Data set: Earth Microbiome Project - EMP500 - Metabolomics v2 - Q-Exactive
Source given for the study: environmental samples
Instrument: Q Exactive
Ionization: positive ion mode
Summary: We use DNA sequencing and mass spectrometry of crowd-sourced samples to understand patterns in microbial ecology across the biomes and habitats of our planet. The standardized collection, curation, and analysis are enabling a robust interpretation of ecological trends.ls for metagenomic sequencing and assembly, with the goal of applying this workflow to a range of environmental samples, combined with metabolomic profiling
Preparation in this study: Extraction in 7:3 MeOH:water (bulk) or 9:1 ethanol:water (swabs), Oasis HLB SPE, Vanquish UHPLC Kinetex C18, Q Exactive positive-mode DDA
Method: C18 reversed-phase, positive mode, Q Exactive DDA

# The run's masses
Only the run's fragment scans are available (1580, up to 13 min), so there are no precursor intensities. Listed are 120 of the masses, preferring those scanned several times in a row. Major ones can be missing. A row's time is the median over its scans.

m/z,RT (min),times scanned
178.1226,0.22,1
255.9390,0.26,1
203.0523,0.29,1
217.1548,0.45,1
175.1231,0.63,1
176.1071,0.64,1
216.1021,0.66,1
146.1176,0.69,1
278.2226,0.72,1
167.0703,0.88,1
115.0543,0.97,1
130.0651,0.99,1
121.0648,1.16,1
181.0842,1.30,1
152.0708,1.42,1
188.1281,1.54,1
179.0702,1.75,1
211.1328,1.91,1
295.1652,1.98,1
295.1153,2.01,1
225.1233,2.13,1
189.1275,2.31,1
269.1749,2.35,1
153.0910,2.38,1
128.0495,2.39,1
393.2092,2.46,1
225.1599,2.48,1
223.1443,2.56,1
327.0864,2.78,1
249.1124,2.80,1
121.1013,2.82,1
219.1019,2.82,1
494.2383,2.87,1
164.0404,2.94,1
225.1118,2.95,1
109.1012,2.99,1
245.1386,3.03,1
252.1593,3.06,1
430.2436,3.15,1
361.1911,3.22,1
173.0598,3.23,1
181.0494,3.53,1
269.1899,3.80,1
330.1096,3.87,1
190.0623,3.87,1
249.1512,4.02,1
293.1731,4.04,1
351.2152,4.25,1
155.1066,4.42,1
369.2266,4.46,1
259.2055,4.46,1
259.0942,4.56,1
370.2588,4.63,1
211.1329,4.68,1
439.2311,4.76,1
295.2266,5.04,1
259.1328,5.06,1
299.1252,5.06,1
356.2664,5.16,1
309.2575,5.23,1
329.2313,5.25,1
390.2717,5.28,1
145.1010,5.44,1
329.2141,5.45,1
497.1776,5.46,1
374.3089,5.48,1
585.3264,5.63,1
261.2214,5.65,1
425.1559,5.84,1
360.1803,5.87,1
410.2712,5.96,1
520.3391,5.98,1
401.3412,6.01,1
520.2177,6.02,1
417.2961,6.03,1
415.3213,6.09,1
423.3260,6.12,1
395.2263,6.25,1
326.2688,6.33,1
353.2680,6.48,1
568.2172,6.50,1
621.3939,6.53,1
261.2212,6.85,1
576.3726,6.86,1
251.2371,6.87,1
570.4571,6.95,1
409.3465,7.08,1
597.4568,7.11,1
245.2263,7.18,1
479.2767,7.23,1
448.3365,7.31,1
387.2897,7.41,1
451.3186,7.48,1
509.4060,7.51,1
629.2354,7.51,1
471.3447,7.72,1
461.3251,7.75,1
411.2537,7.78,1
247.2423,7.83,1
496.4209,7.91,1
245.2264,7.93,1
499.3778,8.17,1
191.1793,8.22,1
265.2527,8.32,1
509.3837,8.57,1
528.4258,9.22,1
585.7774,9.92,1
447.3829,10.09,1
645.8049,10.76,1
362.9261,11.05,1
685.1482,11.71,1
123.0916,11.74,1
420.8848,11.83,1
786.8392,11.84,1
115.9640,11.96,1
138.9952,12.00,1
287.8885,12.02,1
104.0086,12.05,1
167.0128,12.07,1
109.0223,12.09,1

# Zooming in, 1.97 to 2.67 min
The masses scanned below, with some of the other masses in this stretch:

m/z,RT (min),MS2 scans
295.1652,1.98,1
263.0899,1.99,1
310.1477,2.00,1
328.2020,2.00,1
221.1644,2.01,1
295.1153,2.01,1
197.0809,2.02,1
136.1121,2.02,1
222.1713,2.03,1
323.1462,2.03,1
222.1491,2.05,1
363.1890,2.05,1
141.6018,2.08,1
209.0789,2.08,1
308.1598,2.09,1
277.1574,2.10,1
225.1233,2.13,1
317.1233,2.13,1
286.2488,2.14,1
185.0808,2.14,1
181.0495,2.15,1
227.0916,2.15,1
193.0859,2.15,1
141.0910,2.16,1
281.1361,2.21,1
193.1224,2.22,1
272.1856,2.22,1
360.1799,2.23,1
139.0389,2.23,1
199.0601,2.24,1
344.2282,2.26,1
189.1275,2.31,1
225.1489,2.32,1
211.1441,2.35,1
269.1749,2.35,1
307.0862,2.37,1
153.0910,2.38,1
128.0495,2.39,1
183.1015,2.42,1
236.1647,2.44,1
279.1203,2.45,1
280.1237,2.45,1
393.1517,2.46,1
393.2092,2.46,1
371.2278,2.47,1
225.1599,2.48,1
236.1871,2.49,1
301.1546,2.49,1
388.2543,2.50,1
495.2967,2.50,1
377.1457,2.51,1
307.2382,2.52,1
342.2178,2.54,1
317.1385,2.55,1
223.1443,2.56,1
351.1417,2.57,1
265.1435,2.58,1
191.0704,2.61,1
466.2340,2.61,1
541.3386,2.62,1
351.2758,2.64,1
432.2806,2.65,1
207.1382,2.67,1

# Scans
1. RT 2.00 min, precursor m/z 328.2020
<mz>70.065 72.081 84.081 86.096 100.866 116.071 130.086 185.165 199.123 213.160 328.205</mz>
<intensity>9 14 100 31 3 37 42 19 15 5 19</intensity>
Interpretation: Ion C19H26N3O2+; neutral C19H25N3O2, RDBE 9; structure open.
Peak formulas, by exact mass: 70.065 C4H8N+; 72.081 C4H10N+; 84.081 C5H10N+; 86.096 C5H12N+; 116.071 C5H10NO2+; 130.086 C6H12NO2+ (C13H14N2 lost); 185.165 C10H21N2O+ (C9H5NO lost); 199.123 C13H15N2+ (C6H11NO2 lost); 213.160 C11H21N2O2+ (C8H5N lost); 328.205 C19H26N3O2+ (precursor)

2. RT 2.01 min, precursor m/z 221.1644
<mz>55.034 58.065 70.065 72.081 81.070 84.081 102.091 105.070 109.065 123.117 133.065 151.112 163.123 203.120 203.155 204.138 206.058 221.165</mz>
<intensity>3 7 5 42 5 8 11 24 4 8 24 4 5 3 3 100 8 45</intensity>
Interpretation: Ion C13H21N2O+, likely [M+H]+ of C13H20N2O; structure open.
Peak formulas, by exact mass: 58.065 C3H8N+ (C10H13NO lost); 70.065 C4H8N+ (C9H13NO lost); 72.081 C4H10N+ (C9H11NO lost); 81.070 C6H9+ (C7H12N2O lost); 84.081 C5H10N+ (C8H11NO lost); 102.091 C5H12NO+ (C8H9N lost); 105.070 C8H9+ (C5H12N2O lost); 123.117 C9H15+ (C4H6N2O lost); 133.065 C9H9O+ (C4H12N2 lost); 151.112 C10H15O+ (C3H6N2 lost); 163.123 C10H15N2+ (C3H6O lost); 204.138 C13H18NO+ (NH3 lost); 221.165 C13H21N2O+ (precursor)

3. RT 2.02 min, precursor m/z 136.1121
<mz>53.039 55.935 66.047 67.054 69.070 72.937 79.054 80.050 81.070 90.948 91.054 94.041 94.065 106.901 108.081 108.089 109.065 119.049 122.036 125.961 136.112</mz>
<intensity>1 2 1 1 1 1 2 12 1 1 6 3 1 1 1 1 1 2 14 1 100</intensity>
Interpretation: The ion is C9H14N+.

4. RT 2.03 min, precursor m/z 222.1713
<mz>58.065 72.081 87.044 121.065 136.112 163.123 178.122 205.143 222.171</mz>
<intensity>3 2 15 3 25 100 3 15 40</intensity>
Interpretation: Ion C11H20N5+, likely [M+H]+ of C11H19N5; structure open.
Peak formulas, by exact mass: 136.112 C9H14N+ (C2H6N4 lost); 163.123 C10H15N2+ (CH5N3 lost); 222.171 C11H20N5+ (precursor)

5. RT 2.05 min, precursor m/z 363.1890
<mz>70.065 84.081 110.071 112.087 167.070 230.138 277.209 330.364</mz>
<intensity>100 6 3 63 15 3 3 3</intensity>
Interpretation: Small ions: 167.070 C9H11O3+, 112.087 C5H10N3+, 84.081 C5H10N+, 70.065 C4H8N+. Commonly read as 70.065 (proline immonium), though other structures fit.

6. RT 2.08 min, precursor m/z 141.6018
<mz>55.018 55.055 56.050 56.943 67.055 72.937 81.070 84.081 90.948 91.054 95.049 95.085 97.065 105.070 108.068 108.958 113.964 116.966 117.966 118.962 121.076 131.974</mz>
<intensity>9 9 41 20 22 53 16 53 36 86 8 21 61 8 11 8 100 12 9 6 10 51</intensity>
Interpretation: No confident match or formula.

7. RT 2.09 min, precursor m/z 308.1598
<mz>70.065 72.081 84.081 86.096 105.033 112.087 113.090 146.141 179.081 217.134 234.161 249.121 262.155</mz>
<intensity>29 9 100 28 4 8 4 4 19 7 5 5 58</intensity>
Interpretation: The ion is C15H22N3O4+.
Peak formulas, by exact mass: 70.065 C4H8N+; 72.081 C4H10N+; 84.081 C5H10N+; 86.096 C5H12N+; 105.033 C7H5O+; 112.087 C5H10N3+ (C10H12O4 lost); 179.081 C9H11N2O2+ (C6H11NO2 lost); 217.134 C13H17N2O+ (C2H5NO3 lost); 234.161 C13H20N3O+ (C2H2O3 lost); 262.155 C14H20N3O2+ (CH2O2 lost)

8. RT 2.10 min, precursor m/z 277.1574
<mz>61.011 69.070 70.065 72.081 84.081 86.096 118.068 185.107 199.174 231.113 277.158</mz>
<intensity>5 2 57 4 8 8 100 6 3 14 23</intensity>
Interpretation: Ion C12H25N2O3S+, likely [M+H]+ of C12H24N2O3S; structure open. Likely class: Carboxylic acids and derivatives.
Peak formulas, by exact mass: 61.011 C2H5S+; 70.065 C4H8N+; 84.081 C5H10N+ (C7H15NO3S lost); 86.096 C5H12N+ (C7H13NO3S lost); 118.068 C5H12NS+ (C7H13NO3 lost); 277.158 C12H25N2O3S+ (precursor)

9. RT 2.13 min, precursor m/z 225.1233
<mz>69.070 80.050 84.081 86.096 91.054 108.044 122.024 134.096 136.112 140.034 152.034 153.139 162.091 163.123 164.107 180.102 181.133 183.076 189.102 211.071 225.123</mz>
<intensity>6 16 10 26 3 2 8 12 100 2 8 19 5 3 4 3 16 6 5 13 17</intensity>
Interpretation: Ion C11H17N2O3+, likely [M+H]+ of C11H16N2O3; structure open.
Peak formulas, by exact mass: 69.070 C5H9+ (C6H8N2O3 lost); 80.050 C5H6N+ (C6H11NO3 lost); 84.081 C5H10N+ (C6H7NO3 lost); 86.096 C5H12N+ (C6H5NO3 lost); 122.024 C6H4NO2+ (C5H13NO lost); 134.096 C9H12N+ (C2H5NO3 lost); 136.112 C9H14N+ (C2H3NO3 lost); 152.034 C7H6NO3+ (C4H11N lost); 153.139 C9H17N2+ (C2O3 lost); 162.091 C10H12NO+ (CH5NO2 lost); 164.107 C10H14NO+ (CH3NO2 lost); 181.133 C10H17N2O+ (CO2 lost); 183.076 C8H11N2O3+ (C3H6 lost); 189.102 C11H13N2O+ (2 H2O lost); 225.123 C11H17N2O3+ (precursor)
Candidates for C11H16N2O3 [M+H]+, with the chance of each: NCCCCCn1c(C=O)ccc1C(=O)O (in silico), p=0.12; not listed, p=0.88

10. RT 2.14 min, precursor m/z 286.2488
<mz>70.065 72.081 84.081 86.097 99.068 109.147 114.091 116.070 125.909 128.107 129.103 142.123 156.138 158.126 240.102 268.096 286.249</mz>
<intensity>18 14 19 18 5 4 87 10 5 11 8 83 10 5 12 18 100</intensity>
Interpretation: The ion is C15H32N3O2+.
Peak formulas, by exact mass: 70.065 C4H8N+; 72.081 C4H10N+; 84.081 C5H10N+; 86.097 C5H12N+; 114.091 C6H12NO+ (C9H20N2O lost); 116.070 C5H10NO2+ (C10H22N2 lost); 128.107 C7H14NO+ (C8H18N2O lost); 129.103 C6H13N2O+ (C9H19NO lost); 142.123 C8H16NO+ (C7H16N2O lost); 156.138 C9H18NO+ (C6H14N2O lost); 286.249 C15H32N3O2+ (precursor)

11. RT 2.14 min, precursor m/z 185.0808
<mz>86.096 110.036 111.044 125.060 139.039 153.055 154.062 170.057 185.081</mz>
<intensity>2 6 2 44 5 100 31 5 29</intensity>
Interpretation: [M+H]+ of 3,4,5-Trimethoxyphenol (C9H12O4); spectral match. COc1cc(O)cc(OC)c1OC.
Peak formulas, by exact mass: 111.044 C6H7O2+ (C3H6O2 lost); 125.060 C7H9O2+ (C2H4O2 lost); 139.039 C7H7O3+ (C2H6O lost); 153.055 C8H9O3+ (CH4O lost); 154.062 C8H10O3+•; 185.081 C9H13O4+ (precursor)

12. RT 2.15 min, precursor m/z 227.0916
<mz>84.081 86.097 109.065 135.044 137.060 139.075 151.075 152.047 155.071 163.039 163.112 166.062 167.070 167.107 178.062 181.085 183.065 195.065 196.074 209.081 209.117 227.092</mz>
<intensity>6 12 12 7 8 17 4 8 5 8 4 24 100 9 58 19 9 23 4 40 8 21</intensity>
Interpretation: Level 4: C11H14O5 | [M+H]+.
Peak formulas, by exact mass: 109.065 C7H9O+ (C4H6O4 lost); 135.044 C8H7O2+ (C3H8O3 lost); 137.060 C8H9O2+ (C3H6O3 lost); 139.075 C8H11O2+ (C3H4O3 lost); 155.071 C8H11O3+ (C3H4O2 lost); 163.039 C9H7O3+; 166.062 C9H10O3+•; 167.070 C9H11O3+ (C2H4O2 lost); 178.062 C10H10O3+•; 181.085 C10H13O3+ (CH2O2 lost); 183.065 C9H11O4+ (C2H4O lost); 195.065 C10H11O4+ (CH4O lost); 209.081 C11H13O4+ (H2O lost); 227.092 C11H15O5+ (precursor)

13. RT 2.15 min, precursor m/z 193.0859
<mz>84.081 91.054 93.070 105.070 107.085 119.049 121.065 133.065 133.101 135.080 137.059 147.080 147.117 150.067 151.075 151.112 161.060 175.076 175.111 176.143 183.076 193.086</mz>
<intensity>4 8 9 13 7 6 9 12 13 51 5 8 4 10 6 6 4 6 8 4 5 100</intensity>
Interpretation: The ion is C11H13O3+.
Peak formulas, by exact mass: 91.054 C7H7+ (C4H6O3 lost); 93.070 C7H9+ (C4H4O3 lost); 105.070 C8H9+ (C3H4O3 lost); 107.085 C8H11+ (C3H2O3 lost); 119.049 C8H7O+ (C3H6O2 lost); 121.065 C8H9O+ (C3H4O2 lost); 133.065 C9H9O+ (C2H4O2 lost); 135.080 C9H11O+ (C2H2O2 lost); 137.059 C8H9O2+ (C3H4O lost); 147.080 C10H11O+ (CH2O2 lost); 150.067 C9H10O2+•; 151.075 C9H11O2+ (C2H2O lost); 161.060 C10H9O2+ (CH4O lost); 175.076 C11H11O2+ (H2O lost); 193.086 C11H13O3+ (precursor)

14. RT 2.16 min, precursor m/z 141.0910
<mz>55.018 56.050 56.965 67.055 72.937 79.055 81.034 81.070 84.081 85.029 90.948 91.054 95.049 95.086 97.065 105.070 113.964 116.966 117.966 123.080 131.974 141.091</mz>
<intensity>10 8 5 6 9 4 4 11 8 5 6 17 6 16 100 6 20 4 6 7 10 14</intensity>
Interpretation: The ion is C8H13O2+.
Peak formulas, by exact mass: 55.018 C3H3O+ (C5H10O lost); 67.055 C5H7+ (C3H6O2 lost); 79.055 C6H7+ (C2H6O2 lost); 81.070 C6H9+ (C2H4O2 lost); 85.029 C4H5O2+ (C4H8 lost); 91.054 C7H7+; 95.049 C6H7O+ (C2H6O lost); 95.086 C7H11+ (CH2O2 lost); 97.065 C6H9O+ (C2H4O lost); 105.070 C8H9+ (2 H2O lost); 123.080 C8H11O+ (H2O lost); 141.091 C8H13O2+ (precursor)
Candidates for C8H12O2 [M+H]+, with the chance of each: ethenyl hex-2-enoate, C=COC(=O)C=CCCC, p=0.23; 6-ethenoxyhex-1-en-3-one, C=COCCCC(=O)C=C, p=0.07; CCCC=CC(=O)CC=O (in silico), p=0.05; 5-oxooct-6-enal, CC=CC(=O)CCCC=O, p=0.04; ethenyl 4-methylpent-2-enoate, C=COC(=O)C=CC(C)C, p=0.04; not listed, p=0.57

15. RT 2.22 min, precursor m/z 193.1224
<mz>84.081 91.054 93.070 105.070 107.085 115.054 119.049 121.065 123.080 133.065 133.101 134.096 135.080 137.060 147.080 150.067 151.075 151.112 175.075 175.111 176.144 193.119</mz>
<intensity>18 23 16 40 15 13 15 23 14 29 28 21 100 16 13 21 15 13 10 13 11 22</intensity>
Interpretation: Level 4: C12H17O2+.
Peak formulas, by exact mass: 91.054 C7H7+ (C5H10O2 lost); 93.070 C7H9+ (C5H8O2 lost); 105.070 C8H9+ (C4H8O2 lost); 107.085 C8H11+ (C4H6O2 lost); 115.054 C9H7+; 119.049 C8H7O+ (C4H10O lost); 121.065 C8H9O+ (C4H8O lost); 123.080 C8H11O+ (C4H6O lost); 133.065 C9H9O+ (C3H8O lost); 133.101 C10H13+ (C2H4O2 lost); 135.080 C9H11O+ (C3H6O lost); 137.060 C8H9O2+ (C4H8 lost); 147.080 C10H11O+ (C2H6O lost); 150.067 C9H10O2+•; 151.075 C9H11O2+ (C3H6 lost); 151.112 C10H15O+ (C2H2O lost); 175.111 C12H15O+ (H2O lost)

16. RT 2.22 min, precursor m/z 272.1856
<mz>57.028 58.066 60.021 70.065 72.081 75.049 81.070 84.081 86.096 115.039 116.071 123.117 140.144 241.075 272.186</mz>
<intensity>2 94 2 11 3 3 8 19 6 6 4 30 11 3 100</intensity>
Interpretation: Ion C14H26NO4+, likely [M+H]+ of C14H25NO4; structure open. Likely class: Fatty Acyls.
Peak formulas, by exact mass: 58.066 C3H8N+; 70.065 C4H8N+; 81.070 C6H9+ (C8H17NO4 lost); 84.081 C5H10N+ (C9H16O4 lost); 86.096 C5H12N+ (C9H14O4 lost); 115.039 C5H7O3+ (C9H19NO lost); 123.117 C9H15+ (C5H11NO4 lost); 140.144 C9H18N+ (C5H8O4 lost); 272.186 C14H26NO4+ (precursor)
Candidates for C14H25NO4 [M+H]+, with the chance of each: COC(=O)CCC(=O)OC1CC(C)(C)NC(C)(C)C1, p=0.25; CC1(C)CC(OC(=O)CCCC(=O)O)CC(C)(C)N1, p=0.23; CC(CC(=O)OC1CC(C)(C)NC(C)(C)C1)C(=O)O, p=0.04; not listed, p=0.48

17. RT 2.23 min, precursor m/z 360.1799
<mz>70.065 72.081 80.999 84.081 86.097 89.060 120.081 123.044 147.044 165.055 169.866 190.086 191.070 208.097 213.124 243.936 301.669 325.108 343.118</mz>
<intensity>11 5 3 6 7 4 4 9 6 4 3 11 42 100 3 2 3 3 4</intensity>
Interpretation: Candidate ion formulas, none certain: C20H26NO5+, score 0.66. Under C20H26NO5+: assigned product ions: 208.097 C11H14NO3+, 191.070 C11H11O3+, 190.086 C11H12NO2+, 165.055 C9H9O3+, 147.044 C9H7O2+, 123.044 C7H7O2+, 86.097 C5H12N+, 84.081 C5H10N+, 72.081 C4H10N+, 70.065 C4H8N+.

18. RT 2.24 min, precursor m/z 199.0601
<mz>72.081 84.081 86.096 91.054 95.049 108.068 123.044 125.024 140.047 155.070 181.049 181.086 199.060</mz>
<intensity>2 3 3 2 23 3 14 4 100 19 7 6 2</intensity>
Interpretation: Neutral formula C9H10O5 ([M+H]+); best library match Syringic acid, SMILES COc1cc(C(=O)O)cc(OC)c1O. Class: Benzenoids / Benzene and substituted derivatives.
Peak formulas, by exact mass: 95.049 C6H7O+ (C3H4O4 lost); 123.044 C7H7O2+ (C2H4O3 lost); 125.024 C6H5O3+ (C3H6O2 lost); 140.047 C7H8O3+•; 155.070 C8H11O3+ (CO2 lost); 181.049 C9H9O4+ (H2O lost); 199.060 C9H11O5+ (precursor)

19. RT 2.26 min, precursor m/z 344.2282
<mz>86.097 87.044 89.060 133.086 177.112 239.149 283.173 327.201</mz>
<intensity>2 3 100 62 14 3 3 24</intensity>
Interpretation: [M+NH4]+ of C14H30O8: heptaethylene glycol, OCCOCCOCCOCCOCCOCCOCCO. Likely class: Organooxygen compounds.
Peak formulas, by exact mass: 89.060 C4H9O2+ from *CCOCCO; 133.086 C6H13O3+ from *CCOCCOCCO; 177.112 C8H17O4+ from *CCOCCOCCOCCO; 327.201 C14H31O8+ (NH3 lost)
Candidates for C14H30O8 [M+NH4]+, with the chance of each: heptaethylene glycol, OCCOCCOCCOCCOCCOCCOCCO, p=0.96; not listed, p=0.04

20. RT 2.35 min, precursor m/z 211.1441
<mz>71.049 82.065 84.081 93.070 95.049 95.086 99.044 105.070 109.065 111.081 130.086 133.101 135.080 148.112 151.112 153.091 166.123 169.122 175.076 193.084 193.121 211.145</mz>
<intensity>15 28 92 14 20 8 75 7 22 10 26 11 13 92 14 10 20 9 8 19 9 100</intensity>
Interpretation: The ion is C11H19N2O2+. Likely class: Carboxylic acids and derivatives.
Peak formulas, by exact mass: 71.049 C4H7O+ (C7H12N2O lost); 82.065 C5H8N+ (C6H11NO2 lost); 84.081 C5H10N+ (C6H9NO2 lost); 93.070 C7H9+ (C4H10N2O2 lost); 95.049 C6H7O+ (C5H12N2O lost); 95.086 C7H11+ (C4H8N2O2 lost); 99.044 C5H7O2+ (C6H12N2 lost); 105.070 C8H9+ (C3H10N2O2 lost); 109.065 C7H9O+ (C4H10N2O lost); 111.081 C7H11O+ (C4H8N2O lost); 130.086 C6H12NO2+ (C5H7N lost); 133.101 C10H13+ (CH6N2O2 lost); 135.080 C9H11O+ (C2H8N2O lost); 148.112 C10H14N+ (CH5NO2 lost); 151.112 C10H15O+ (CH4N2O lost); 153.091 C9H13O2+ (C2H6N2 lost); 166.123 C10H16NO+ (CH3NO lost); 169.122 C10H17O2+ (CH2N2 lost); 211.145 C11H19N2O2+ (precursor)

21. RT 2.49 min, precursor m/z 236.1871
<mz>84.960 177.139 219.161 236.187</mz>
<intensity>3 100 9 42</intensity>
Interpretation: The ion is C12H22N5+.
Peak formulas, by exact mass: 177.139 C11H17N2+ (CH5N3 lost); 219.161 C12H19N4+ (NH3 lost); 236.187 C12H22N5+ (precursor)

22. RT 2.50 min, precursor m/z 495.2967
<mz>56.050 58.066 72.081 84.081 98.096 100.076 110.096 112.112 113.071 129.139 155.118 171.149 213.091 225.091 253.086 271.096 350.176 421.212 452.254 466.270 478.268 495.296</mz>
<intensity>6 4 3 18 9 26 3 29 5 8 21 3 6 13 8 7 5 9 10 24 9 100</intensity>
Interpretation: Ion C28H39N4O4+, likely [M+H]+ of C28H38N4O4; structure open. Likely class: Macrolactams.
Peak formulas, by exact mass: 56.050 C3H6N+; 58.066 C3H8N+; 72.081 C4H10N+; 84.081 C5H10N+; 98.096 C6H12N+; 100.076 C5H10NO+; 110.096 C7H12N+; 112.112 C7H14N+; 113.071 C5H9N2O+; 129.139 C7H17N2+; 155.118 C8H15N2O+; 171.149 C9H19N2O+; 213.091 C14H13O2+; 225.091 C15H13O2+; 253.086 C16H13O3+; 271.096 C16H15O4+; 350.176 C22H24NO3+ (C6H15N3O lost); 421.212 C25H29N2O4+ (C3H10N2 lost); 452.254 C26H34N3O4+ (C2H5N lost); 466.270 C27H36N3O4+ (CH3N lost); 495.296 C28H39N4O4+ (precursor)
Candidates for C28H38N4O4 [M+H]+, with the chance of each: O=C1CC2NCCCNCCCCN(CCCN1)C(=O)CCc1ccc(O)c(c1)Oc1ccc2cc1 (in silico), p=0.18; not listed, p=0.82

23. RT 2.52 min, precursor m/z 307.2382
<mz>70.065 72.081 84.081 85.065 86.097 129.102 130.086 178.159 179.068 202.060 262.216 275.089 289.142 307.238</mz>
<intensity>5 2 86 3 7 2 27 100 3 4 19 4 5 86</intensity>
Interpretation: The ion is C18H31N2O2+. Likely class: Carboxylic acids and derivatives.
Peak formulas, by exact mass: 70.065 C4H8N+; 84.081 C5H10N+; 86.097 C5H12N+; 130.086 C6H12NO2+ (C12H19N lost); 178.159 C12H20N+ (C6H11NO2 lost); 262.216 C17H28NO+ (CH3NO lost); 307.238 C18H31N2O2+ (precursor)

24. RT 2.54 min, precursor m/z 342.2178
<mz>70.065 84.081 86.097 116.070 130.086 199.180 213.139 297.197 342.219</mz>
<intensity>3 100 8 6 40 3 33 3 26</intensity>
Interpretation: Level 4: C20H27N3O2 | [M+H]+.
Peak formulas, by exact mass: 84.081 C5H10N+; 86.097 C5H12N+; 116.070 C5H10NO2+; 130.086 C6H12NO2+; 213.139 C14H17N2+ (C6H11NO2 lost); 342.219 C20H28N3O2+ (precursor)

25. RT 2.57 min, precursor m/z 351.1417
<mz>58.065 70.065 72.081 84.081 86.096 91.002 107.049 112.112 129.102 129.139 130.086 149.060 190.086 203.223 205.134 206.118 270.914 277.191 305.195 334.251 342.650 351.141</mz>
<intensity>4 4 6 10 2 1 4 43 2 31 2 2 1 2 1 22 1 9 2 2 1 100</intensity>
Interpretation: Small ions: 129.139 C7H17N2+, 129.102 C6H13N2O+, 112.112 C7H14N+, 107.049 C7H7O+, 86.096 C5H12N+, 84.081 C5H10N+, 72.081 C4H10N+, 70.065 C4H8N+, 58.065 C3H8N+. Commonly read as 84.081 (lysine or pipecolate immonium), though other structures fit.

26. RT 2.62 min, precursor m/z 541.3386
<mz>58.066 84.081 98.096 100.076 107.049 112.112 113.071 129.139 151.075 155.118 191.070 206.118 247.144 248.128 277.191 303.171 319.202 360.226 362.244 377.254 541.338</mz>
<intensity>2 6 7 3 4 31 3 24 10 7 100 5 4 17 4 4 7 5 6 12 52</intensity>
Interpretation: Ion C30H45N4O5+, likely [M+H]+ of C30H44N4O5; structure open.
Peak formulas, by exact mass: 84.081 C5H10N+; 98.096 C6H12N+; 112.112 C7H14N+; 129.139 C7H17N2+; 151.075 C9H11O2+; 155.118 C8H15N2O+; 191.070 C11H11O3+; 206.118 C12H16NO2+; 248.128 C14H18NO3+; 319.202 C18H27N2O3+; 362.244 C20H32N3O3+ (C10H13NO2 lost); 377.254 C20H33N4O3+ (C10H12O2 lost); 541.338 C30H45N4O5+ (precursor)

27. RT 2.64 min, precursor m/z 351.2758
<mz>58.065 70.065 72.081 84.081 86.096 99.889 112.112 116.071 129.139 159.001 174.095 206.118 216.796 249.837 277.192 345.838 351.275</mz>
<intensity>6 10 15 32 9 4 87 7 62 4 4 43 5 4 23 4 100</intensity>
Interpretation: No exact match. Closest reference: FA 8:2;O amide of spermine ([M+H-H2O]+ 323.2805), shifted by +27.9949 (+CO). That gives C19H35N4O2+. The formula is firmer than the structure.
Peak formulas, by exact mass: 58.065 C3H8N+; 72.081 C4H10N+; 84.081 C5H10N+; 112.112 C7H14N+; 129.139 C7H17N2+; 206.118 C12H16NO2+ (C7H19N3 lost); 277.192 C16H25N2O2+ (C3H10N2 lost); 351.275 C19H35N4O2+ (precursor)

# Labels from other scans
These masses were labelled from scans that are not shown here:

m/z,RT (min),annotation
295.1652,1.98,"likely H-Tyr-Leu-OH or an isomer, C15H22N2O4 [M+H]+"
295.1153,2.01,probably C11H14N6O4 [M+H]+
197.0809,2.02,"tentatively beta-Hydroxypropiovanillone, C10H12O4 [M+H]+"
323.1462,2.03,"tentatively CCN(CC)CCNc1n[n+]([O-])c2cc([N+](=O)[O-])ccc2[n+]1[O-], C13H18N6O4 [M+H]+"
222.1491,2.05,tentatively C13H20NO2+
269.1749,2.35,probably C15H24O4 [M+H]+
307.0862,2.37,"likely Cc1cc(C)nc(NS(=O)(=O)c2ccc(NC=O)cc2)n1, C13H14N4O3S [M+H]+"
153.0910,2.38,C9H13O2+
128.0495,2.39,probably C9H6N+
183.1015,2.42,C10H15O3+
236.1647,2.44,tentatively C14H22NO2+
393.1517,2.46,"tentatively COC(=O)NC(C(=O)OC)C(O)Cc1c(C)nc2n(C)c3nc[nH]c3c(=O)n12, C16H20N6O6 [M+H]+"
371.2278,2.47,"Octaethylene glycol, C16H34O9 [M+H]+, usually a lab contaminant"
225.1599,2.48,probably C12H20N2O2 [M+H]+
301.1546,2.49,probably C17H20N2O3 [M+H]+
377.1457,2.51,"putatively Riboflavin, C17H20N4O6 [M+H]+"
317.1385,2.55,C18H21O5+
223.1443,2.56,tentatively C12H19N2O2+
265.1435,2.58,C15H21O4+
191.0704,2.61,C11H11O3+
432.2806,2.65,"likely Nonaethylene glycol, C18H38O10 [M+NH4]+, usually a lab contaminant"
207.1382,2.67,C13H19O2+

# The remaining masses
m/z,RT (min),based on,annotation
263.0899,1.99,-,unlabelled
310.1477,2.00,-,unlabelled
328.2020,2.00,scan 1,C19H26N3O2+
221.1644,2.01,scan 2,probably C13H20N2O [M+H]+
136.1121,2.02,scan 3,probably C9H14N+
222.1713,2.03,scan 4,probably C11H19N5 [M+H]+
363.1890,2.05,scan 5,unlabelled
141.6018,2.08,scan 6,unlabelled
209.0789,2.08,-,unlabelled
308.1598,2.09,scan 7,C15H22N3O4+
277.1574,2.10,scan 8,probably C12H24N2O3S [M+H]+
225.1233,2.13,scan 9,probably C11H16N2O3 [M+H]+
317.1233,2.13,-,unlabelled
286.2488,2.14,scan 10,C15H32N3O2+
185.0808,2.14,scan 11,"putatively 3,4,5-Trimethoxyphenol, C9H12O4 [M+H]+"
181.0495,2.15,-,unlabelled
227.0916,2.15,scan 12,probably C11H14O5 [M+H]+
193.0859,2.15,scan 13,C11H13O3+
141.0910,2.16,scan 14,C8H13O2+
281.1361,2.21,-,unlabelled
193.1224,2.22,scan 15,C12H17O2+
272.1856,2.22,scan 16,probably C14H25NO4 [M+H]+
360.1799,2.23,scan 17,unlabelled
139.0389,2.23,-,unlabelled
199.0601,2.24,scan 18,"putatively Syringic acid, C9H10O5 [M+H]+"
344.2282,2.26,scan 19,"heptaethylene glycol, C14H30O8 [M+NH4]+, usually a lab contaminant"
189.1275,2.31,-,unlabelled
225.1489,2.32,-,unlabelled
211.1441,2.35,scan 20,C11H19N2O2+
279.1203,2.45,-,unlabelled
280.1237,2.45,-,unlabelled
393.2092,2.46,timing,"probably [M+Na]+ of the molecule that gives 371.2278 (Octaethylene glycol), usually a lab contaminant"
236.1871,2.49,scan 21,C12H22N5+
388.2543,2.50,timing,"probably [M+NH4]+ of the molecule that gives 371.2278 (Octaethylene glycol), usually a lab contaminant"
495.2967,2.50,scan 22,probably C28H38N4O4 [M+H]+
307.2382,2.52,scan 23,C18H31N2O2+
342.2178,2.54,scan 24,probably C20H27N3O2 [M+H]+
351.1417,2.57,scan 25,unlabelled
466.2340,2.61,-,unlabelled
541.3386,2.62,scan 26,probably C30H44N4O5 [M+H]+
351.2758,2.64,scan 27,C19H35N4O2+

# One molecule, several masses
- At 2.47 min, 3 masses probably come from one molecule, Octaethylene glycol (C16H34O9), usually a lab contaminant: 371.2278 [M+H]+, 393.2092 [M+Na]+ and 388.2543 [M+NH4]+.